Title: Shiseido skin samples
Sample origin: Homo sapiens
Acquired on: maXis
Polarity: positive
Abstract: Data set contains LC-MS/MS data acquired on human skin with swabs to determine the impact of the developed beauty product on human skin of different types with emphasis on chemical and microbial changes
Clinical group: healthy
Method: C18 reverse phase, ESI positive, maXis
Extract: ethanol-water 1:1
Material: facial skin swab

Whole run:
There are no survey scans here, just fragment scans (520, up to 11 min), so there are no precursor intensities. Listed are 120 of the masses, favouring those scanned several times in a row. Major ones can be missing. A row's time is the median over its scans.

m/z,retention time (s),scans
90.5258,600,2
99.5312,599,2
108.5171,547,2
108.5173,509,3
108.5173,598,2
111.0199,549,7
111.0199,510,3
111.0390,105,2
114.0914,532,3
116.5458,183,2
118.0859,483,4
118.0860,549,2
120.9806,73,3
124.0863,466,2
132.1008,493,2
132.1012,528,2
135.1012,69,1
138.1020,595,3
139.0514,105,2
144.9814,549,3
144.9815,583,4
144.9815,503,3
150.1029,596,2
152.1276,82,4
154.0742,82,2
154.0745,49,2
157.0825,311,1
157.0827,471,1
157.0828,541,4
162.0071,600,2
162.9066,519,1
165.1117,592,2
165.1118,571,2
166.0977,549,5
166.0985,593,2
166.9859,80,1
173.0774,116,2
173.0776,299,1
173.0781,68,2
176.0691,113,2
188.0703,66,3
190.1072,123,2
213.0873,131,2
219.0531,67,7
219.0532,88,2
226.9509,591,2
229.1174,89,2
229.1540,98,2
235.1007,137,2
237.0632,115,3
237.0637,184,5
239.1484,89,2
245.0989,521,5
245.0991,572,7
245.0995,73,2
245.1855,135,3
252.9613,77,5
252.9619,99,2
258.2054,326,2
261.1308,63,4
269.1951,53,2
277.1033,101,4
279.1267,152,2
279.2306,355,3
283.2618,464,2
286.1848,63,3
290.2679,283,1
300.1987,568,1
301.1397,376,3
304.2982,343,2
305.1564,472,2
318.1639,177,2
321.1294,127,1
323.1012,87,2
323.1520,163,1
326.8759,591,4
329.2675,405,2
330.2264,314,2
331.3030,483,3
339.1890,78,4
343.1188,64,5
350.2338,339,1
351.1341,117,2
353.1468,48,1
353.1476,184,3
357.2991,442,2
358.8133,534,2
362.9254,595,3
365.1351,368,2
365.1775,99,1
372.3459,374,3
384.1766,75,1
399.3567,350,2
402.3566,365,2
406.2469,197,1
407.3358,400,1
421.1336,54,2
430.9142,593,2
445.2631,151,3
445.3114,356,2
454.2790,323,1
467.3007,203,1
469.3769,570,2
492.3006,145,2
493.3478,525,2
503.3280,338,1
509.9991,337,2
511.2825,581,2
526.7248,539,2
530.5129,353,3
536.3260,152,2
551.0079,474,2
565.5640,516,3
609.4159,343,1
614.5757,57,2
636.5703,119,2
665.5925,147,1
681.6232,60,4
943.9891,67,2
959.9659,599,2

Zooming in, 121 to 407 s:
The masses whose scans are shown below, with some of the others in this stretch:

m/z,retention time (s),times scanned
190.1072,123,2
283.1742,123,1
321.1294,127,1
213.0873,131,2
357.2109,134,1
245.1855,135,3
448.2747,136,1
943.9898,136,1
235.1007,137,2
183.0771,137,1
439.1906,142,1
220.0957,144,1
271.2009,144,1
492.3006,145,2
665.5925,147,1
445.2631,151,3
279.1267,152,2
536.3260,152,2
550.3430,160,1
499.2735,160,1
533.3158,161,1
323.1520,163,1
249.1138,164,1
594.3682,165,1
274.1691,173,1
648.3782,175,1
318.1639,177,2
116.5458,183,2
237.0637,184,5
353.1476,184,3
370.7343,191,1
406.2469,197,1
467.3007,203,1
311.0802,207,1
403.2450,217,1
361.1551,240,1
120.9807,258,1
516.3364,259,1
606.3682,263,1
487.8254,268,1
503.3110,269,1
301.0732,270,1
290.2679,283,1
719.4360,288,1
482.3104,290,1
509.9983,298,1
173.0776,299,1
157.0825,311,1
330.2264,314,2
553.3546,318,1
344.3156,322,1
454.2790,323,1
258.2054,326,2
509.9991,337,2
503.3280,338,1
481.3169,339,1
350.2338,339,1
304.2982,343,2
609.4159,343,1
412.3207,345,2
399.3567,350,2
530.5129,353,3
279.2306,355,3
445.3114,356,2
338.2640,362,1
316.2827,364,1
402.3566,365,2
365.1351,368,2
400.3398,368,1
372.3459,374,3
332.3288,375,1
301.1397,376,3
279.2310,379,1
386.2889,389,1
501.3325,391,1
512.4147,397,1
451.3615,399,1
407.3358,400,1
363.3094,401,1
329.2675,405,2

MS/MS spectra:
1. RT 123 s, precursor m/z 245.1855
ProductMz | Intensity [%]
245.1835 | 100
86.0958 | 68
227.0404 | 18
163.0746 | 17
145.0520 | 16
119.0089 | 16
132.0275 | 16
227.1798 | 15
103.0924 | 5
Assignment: The ion is C12H25N2O3+. This scan alone may not settle the call.

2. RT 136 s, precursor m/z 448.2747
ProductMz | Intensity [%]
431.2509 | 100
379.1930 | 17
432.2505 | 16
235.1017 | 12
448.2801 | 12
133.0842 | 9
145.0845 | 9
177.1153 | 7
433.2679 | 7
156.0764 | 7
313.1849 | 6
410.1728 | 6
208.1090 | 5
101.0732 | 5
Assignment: Precursor loses NH3 to 431.2509. Formula candidates: C22H42NO6S+, score 0.12.

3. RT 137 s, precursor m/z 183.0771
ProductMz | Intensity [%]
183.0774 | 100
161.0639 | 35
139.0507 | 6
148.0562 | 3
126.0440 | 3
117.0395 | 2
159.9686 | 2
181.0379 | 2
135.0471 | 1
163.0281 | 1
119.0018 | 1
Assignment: Likely inorganic or metal-containing ion. This scan alone may not settle the call.

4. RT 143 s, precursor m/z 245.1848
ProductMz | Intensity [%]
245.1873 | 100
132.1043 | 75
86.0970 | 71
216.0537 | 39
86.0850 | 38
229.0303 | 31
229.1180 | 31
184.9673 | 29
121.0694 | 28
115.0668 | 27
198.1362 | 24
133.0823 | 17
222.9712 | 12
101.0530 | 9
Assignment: The ion is C12H25N2O3+. This scan alone may not settle the call.

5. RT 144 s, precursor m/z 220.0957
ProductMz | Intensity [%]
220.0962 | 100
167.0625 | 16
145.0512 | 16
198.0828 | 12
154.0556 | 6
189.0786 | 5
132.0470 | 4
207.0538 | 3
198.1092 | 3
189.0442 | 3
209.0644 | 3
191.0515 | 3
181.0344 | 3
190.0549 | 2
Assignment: Best ion formula, uncertain: C12H14NO3+. This scan alone may not settle the call.

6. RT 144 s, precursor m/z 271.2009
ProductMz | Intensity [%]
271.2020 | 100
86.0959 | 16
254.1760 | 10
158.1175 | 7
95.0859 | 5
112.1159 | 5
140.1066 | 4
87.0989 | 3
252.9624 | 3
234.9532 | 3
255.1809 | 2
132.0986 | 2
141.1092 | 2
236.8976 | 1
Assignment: C14H27N2O3+; most likely C14H26N2O3 as [M+H]+. No structure assigned. Likely class: Carboxylic acids and derivatives.
Annotated peaks:
- m/z 86.0959 C5H12N+
- m/z 95.0859 C7H11+
- m/z 140.1066 C8H14NO+
- m/z 158.1175 C8H16NO2+
- m/z 254.1760 C14H24NO3+
- m/z 271.2020 C14H27N2O3+ precursor

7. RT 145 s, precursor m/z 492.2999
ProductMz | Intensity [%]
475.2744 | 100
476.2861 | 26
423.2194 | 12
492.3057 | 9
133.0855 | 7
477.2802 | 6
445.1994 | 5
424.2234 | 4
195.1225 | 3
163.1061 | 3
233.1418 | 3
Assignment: Best ion formula, uncertain: C20H46NO12+.
Annotated peaks:
- m/z 133.0855 C6H13O3+
- m/z 475.2744 C20H43O12+
- m/z 492.3057 C20H46NO12+ precursor
Chance of each structure for C20H42O12 [M+NH4]+:
- OCC(O)COCCOCCOCCOCCOCCOCCOCCOCC(O)CO (in silico) (5%)
- OCCOCCOCCOCC(O)COCCOCC(O)COCCOCCOCCO (in silico) (3%)
- OCCOCC(COCCOCCOCCOCC(COCCO)OCCO)OCCO (in silico) (3%)
- not listed (89%)

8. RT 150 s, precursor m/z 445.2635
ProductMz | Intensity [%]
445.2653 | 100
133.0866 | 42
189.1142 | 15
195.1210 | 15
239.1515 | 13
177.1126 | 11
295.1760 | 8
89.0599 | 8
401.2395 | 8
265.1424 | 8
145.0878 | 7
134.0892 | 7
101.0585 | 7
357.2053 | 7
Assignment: C19H41O11+; most likely C19H40O11 as [M+H]+. No structure assigned.
Annotated peaks:
- m/z 89.0599 C4H9O2+
- m/z 101.0585 C5H9O2+
- m/z 133.0866 C6H13O3+
- m/z 145.0878 C7H13O3+
- m/z 177.1126 C8H17O4+
- m/z 189.1142 C9H17O4+
- m/z 195.1210 C8H19O5+
- m/z 239.1515 C10H23O6+
- m/z 295.1760 C13H27O7+
- m/z 401.2395 C17H37O10+

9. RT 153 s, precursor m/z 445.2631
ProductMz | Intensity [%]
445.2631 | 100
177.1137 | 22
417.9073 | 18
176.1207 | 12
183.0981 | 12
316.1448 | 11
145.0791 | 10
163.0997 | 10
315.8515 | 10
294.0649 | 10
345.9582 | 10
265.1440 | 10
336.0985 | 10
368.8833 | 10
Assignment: The ion is C19H41O11+. This scan alone may not settle the call.

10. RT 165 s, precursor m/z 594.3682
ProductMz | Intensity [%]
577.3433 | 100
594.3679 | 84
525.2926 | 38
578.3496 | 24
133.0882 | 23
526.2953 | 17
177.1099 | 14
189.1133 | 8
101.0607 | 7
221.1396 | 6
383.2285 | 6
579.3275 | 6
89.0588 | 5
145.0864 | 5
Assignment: The ion is C25H56NO14+. Likely class: Glycerolipids.
Annotated peaks:
- m/z 89.0588 C4H9O2+
- m/z 101.0607 C5H9O2+
- m/z 145.0864 C7H13O3+
- m/z 189.1133 C9H17O4+
- m/z 221.1396 C10H21O5+
- m/z 577.3433 C25H53O14+
- m/z 594.3679 C25H56NO14+ precursor

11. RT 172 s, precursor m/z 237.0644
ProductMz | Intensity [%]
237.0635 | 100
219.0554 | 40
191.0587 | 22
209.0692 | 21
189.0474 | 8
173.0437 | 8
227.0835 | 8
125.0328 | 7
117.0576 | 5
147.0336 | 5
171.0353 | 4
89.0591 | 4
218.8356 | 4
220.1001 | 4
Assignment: The ion is C14H9N2O2+. This scan alone may not settle the call.
Annotated peaks:
- m/z 191.0587 C13H7N2+
- m/z 209.0692 C13H9N2O+
- m/z 237.0635 C14H9N2O2+ precursor

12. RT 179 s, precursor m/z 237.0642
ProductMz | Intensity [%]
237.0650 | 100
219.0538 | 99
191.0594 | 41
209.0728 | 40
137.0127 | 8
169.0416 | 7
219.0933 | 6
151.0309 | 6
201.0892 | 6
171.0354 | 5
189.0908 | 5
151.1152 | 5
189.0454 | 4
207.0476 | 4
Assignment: Likely metal adduct ion.

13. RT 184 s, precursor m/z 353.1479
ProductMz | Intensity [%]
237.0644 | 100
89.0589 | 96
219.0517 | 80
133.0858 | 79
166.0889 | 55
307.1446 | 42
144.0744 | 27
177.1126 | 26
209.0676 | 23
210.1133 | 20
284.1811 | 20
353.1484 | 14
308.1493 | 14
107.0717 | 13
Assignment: Best ion formula, uncertain: C20H21N2O4+. This scan alone may not settle the call.
Annotated peaks:
- m/z 107.0717 C4H11O3+
- m/z 210.1133 C11H16NO3+
- m/z 237.0644 C14H9N2O2+
- m/z 307.1446 C19H19N2O2+
- m/z 353.1484 C20H21N2O4+ precursor

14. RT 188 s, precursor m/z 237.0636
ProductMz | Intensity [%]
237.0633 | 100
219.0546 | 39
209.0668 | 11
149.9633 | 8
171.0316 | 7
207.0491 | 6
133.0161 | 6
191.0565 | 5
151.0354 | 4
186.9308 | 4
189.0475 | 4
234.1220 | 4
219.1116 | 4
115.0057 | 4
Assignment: Likely metal adduct ion.

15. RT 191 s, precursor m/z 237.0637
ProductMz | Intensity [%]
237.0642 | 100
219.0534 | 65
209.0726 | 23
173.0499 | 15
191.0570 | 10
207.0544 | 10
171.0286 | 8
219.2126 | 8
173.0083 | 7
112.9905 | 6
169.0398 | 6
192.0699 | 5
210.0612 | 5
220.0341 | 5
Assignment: Likely metal adduct ion.

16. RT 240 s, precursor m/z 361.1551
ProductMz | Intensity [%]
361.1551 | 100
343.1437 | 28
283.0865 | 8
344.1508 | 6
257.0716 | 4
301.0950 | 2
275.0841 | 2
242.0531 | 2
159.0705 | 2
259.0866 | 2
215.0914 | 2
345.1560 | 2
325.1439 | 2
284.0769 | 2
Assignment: C19H21FN2O4, [M+H]+: nadifloxacin or an isomer (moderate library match). CC1CCc2c(N3CCC(O)CC3)c(F)cc3c(=O)c(C(=O)O)cn1c23.
Annotated peaks:
- m/z 257.0716 C14H10FN2O2+
- m/z 283.0865 C16H12FN2O2+
- m/z 343.1437 C19H20FN2O3+
- m/z 361.1551 C19H22FN2O4+ precursor

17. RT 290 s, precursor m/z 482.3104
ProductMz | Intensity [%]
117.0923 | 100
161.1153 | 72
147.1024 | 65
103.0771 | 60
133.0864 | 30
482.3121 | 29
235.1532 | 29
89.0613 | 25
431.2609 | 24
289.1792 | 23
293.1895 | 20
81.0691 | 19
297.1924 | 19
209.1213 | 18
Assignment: Small ions: 103.0771 C5H11O2+, 89.0613 C4H9O2+. Often a marker: 89.0613 (polyethylene glycol unit); isomers are possible.

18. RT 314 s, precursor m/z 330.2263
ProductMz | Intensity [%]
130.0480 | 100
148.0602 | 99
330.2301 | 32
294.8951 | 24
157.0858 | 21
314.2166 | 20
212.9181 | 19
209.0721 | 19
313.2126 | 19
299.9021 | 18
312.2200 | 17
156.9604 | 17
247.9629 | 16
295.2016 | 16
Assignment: Best ion formula, uncertain: C17H32NO5+. Some main peaks are unassigned, so the spectrum may be mixed.

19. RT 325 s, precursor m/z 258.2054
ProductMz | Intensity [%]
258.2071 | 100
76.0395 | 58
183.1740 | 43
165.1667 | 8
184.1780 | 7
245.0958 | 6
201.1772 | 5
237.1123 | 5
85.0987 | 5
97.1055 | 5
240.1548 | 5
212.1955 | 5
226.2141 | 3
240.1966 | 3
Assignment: Tentatively N-Lauroylglycine, CCCCCCCCCCCC(=O)NCC(=O)O or a related isomer (C14H27NO3, [M+H]+). This scan alone may not settle the call.
Annotated peaks:
- m/z 76.0395 C2H6NO2+
- m/z 183.1740 C12H23O+
- m/z 240.1966 C14H26NO2+
- m/z 258.2071 C14H28NO3+ precursor

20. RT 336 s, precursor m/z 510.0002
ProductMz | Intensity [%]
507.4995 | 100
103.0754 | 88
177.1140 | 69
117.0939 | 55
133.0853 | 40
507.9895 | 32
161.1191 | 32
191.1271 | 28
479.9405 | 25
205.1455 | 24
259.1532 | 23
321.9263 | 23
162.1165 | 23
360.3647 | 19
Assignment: No annotation.

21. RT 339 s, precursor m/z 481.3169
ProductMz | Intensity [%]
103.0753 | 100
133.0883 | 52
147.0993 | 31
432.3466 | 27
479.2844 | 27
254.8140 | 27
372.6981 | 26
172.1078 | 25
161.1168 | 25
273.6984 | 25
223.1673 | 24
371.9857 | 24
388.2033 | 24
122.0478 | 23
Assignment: Unknown.

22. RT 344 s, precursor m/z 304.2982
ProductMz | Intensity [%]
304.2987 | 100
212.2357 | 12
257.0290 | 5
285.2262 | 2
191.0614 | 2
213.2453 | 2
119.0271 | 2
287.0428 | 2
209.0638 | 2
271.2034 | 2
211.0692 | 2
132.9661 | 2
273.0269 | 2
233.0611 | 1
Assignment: Best ion formula, uncertain: C21H38N+.

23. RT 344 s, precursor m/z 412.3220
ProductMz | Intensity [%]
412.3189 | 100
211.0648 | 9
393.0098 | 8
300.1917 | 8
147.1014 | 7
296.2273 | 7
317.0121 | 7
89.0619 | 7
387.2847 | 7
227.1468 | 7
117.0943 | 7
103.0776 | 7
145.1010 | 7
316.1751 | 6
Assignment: Best ion formula, uncertain: C27H42NO2+.

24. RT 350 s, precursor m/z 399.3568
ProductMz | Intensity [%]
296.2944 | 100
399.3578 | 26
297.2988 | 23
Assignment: Likely pendecamaine, CCCCCCCCCCCCCCCC(=O)NCCC[N+](C)(C)CC(=O)[O-] or a close isomer (C23H46N2O3, [M+H]+). Likely class: Carboxylic acids and derivatives.
Annotated peaks:
- m/z 296.2944 C19H38NO+
- m/z 399.3578 C23H47N2O3+ precursor

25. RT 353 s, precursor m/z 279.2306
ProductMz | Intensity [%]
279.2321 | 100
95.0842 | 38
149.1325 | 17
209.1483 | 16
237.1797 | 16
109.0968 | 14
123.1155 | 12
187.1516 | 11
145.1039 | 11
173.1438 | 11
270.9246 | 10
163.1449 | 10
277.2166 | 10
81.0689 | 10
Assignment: Best ion formula, uncertain: C18H31O2+. This scan alone may not settle the call.

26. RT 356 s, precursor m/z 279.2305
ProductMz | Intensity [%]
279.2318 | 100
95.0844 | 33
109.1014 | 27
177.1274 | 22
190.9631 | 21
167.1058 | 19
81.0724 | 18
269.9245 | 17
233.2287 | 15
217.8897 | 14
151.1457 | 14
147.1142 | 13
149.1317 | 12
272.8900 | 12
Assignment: Best ion formula, uncertain: C18H31O2+.

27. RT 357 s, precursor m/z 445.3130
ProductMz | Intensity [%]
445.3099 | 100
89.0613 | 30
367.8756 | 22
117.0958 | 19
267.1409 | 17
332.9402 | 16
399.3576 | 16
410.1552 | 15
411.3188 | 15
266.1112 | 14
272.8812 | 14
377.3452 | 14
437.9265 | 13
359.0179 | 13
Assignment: Small ions: 89.0613 C4H9O2+. Often a marker: 89.0613 (polyethylene glycol unit); isomers are possible.

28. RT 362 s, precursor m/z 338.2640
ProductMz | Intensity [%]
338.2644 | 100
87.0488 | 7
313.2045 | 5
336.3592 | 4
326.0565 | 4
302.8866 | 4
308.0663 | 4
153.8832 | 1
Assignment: Best ion formula, uncertain: C18H37NNaO3+. This ion alone may not settle the call.

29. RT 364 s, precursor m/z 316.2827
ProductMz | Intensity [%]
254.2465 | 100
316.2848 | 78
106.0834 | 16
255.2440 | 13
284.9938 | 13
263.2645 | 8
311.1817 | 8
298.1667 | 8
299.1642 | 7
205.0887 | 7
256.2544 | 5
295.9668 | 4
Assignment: Tentatively N-[2-(2-hydroxyethoxy)ethyl]tetradecanamide, CCCCCCCCCCCCCC(=O)NCCOCCO or a related isomer (C18H37NO3, [M+H]+). This scan alone may not settle the call.
Annotated peaks:
- m/z 254.2465 C16H32NO+
- m/z 316.2848 C18H38NO3+ precursor

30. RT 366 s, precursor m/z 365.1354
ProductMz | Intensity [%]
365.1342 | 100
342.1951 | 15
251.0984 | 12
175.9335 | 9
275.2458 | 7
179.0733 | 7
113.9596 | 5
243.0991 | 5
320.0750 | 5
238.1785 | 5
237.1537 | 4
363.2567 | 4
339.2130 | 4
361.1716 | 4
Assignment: The ion is C20H22NaO5+. This ion alone may not settle the call.

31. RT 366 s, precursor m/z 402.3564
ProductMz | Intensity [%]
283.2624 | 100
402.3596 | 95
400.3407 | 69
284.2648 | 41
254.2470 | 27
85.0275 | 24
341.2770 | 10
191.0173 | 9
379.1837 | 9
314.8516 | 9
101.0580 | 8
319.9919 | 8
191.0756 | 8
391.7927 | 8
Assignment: Tentatively 2-hexadecanoyloxyethyl-bis(2-hydroxyethyl)-methylazanium, CCCCCCCCCCCCCCCC(=O)OCC[N+](C)(CCO)CCO or a related isomer (C23H48NO4, [M]+). This scan alone may not settle the call.
Annotated peaks:
- m/z 85.0275 C4H5O2+
- m/z 101.0580 C5H9O2+
- m/z 254.2470 C16H32NO+
- m/z 283.2624 C18H35O2+
- m/z 402.3596 C23H48NO4+ precursor

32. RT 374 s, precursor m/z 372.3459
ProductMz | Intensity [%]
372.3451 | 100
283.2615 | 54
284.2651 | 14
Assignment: Best ion formula, uncertain: C22H46NO3+. This scan alone may not settle the call.
Annotated peaks:
- m/z 283.2615 C18H35O2+
- m/z 372.3451 C22H46NO3+ precursor

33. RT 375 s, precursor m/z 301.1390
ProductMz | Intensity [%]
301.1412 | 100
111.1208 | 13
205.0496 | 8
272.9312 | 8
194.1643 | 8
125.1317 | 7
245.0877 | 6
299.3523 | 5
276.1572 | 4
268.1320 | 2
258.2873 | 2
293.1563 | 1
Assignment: Best ion formula, uncertain: C16H22NaO4+. This ion alone may not settle the call.

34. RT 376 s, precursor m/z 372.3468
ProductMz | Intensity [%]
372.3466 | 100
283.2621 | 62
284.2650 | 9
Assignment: Best ion formula, uncertain: C22H46NO3+.
Annotated peaks:
- m/z 283.2621 C18H35O2+
- m/z 372.3466 C22H46NO3+ precursor

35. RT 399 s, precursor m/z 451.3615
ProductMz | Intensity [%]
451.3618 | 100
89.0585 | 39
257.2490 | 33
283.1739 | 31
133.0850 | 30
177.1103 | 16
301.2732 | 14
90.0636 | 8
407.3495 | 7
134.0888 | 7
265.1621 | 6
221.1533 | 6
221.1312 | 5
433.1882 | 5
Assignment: C24H51O7+; most likely C24H50O7 as [M+H]+. No structure assigned. Likely class: Organooxygen compounds.
Annotated peaks:
- m/z 221.1533 C14H21O2+
- m/z 257.2490 C16H33O2+
- m/z 265.1621 C12H25O6+
- m/z 283.1739 C12H27O7+
- m/z 301.2732 C18H37O3+
- m/z 451.3618 C24H51O7+ precursor
Chance of each structure for C24H50O7 [M+H]+:
- Hexaethylene glycol monododecyl ether, CCCCCCCCCCCCOCCOCCOCCOCCOCCOCCO (46%)
- not listed (54%)

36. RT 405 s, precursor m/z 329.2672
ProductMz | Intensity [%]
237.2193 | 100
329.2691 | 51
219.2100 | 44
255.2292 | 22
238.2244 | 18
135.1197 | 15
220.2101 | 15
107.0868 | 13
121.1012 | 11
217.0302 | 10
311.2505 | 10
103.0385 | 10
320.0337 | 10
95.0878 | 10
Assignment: A weak lead: MG 16:1, C19H36O4, [M+H]+.
Annotated peaks:
- m/z 103.0385 C4H7O3+
- m/z 107.0868 C8H11+
- m/z 121.1012 C9H13+
- m/z 219.2100 C16H27+
- m/z 237.2193 C16H29O+
- m/z 255.2292 C16H31O2+
- m/z 329.2691 C19H37O4+ precursor

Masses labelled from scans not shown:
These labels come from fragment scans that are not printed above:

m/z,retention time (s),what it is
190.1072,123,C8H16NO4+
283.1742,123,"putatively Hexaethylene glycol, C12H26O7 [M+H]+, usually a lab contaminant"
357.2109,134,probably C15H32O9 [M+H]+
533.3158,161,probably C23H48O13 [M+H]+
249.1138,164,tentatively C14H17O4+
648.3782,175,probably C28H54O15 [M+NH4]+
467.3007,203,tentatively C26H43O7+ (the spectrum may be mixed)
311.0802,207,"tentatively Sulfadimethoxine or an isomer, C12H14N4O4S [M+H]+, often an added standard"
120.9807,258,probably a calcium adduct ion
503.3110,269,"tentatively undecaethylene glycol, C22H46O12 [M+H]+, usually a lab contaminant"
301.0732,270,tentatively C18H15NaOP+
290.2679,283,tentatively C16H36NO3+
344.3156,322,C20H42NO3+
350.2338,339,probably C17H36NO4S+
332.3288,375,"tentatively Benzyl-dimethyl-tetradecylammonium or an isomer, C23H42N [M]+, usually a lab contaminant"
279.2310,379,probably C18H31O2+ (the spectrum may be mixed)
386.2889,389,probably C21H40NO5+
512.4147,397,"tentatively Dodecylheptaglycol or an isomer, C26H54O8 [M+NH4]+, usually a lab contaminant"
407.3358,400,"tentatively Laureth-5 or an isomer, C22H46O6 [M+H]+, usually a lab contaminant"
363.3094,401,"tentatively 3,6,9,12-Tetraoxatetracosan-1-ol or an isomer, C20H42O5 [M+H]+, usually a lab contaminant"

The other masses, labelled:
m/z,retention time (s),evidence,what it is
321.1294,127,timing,"probably [M+K]+ of the molecule that gives 283.1742 (putatively Hexaethylene glycol), usually a lab contaminant"
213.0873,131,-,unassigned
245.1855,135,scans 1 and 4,probably C12H25N2O3+
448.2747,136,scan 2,unassigned
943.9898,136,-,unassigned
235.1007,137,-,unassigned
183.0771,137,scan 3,probably an inorganic or metal-containing ion
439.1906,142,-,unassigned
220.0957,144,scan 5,tentatively C12H14NO3+
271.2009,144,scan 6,probably C14H26N2O3 [M+H]+
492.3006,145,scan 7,tentatively C20H46NO12+
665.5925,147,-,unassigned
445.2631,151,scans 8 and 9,probably C19H40O11 [M+H]+
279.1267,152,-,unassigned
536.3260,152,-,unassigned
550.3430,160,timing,probably [M+NH4]+ of the molecule that gives 533.3158 (C23H48O13)
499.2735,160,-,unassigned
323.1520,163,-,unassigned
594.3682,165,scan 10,C25H56NO14+
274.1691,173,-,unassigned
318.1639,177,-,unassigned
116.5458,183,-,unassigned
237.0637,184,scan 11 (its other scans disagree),probably C14H9N2O2+
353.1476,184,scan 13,tentatively C20H21N2O4+
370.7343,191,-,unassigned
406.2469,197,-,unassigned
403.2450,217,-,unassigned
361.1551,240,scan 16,"tentatively nadifloxacin or an isomer, C19H21FN2O4 [M+H]+"
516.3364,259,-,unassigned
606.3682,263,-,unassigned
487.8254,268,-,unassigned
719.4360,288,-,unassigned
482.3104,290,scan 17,unassigned
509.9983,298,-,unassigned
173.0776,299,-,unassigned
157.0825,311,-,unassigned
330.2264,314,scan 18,tentatively C17H32NO5+ (the spectrum may be mixed)
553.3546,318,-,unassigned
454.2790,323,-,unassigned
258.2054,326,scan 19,"tentatively N-Lauroylglycine or an isomer, C14H27NO3 [M+H]+"
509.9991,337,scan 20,unassigned
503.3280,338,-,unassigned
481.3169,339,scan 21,unassigned
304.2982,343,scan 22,tentatively C21H38N+
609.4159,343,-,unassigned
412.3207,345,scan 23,tentatively C27H42NO2+
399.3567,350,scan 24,"likely pendecamaine or an isomer, C23H46N2O3 [M+H]+, usually a lab contaminant"
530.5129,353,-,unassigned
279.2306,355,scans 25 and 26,tentatively C18H31O2+
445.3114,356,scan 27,unassigned
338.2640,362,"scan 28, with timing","probably [M+Na]+ of the molecule that gives 316.2827 (tentatively N-[2-(2-hydroxyethoxy)ethyl]tetradecanamide or an isomer), usually a lab contaminant"
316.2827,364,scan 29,"tentatively N-[2-(2-hydroxyethoxy)ethyl]tetradecanamide or an isomer, C18H37NO3 [M+H]+, usually a lab contaminant"
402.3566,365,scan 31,"tentatively 2-hexadecanoyloxyethyl-bis(2-hydroxyethyl)-methylazanium or an isomer, C23H48NO4 [M]+, usually a lab contaminant"
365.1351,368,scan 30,probably C20H22NaO5+
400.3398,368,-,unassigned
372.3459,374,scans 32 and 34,tentatively C22H46NO3+
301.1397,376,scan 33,tentatively C16H22NaO4+
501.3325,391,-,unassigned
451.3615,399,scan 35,probably C24H50O7 [M+H]+
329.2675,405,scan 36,"tentatively MG 16:1, C19H36O4 [M+H]+"

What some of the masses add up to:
- At 123 s, 2 masses probably come from one molecule, putatively Hexaethylene glycol (C12H26O7), usually a lab contaminant: 283.1742 [M+H]+ and 321.1294 [M+K]+.
- At 161 s, 2 masses probably come from one molecule, C23H48O13: 533.3158 [M+H]+ and 550.3430 [M+NH4]+.
- At 364 s, 2 masses probably come from one molecule, tentatively N-[2-(2-hydroxyethoxy)ethyl]tetradecanamide or an isomer (C18H37NO3), usually a lab contaminant: 316.2827 [M+H]+ and 338.2640 [M+Na]+.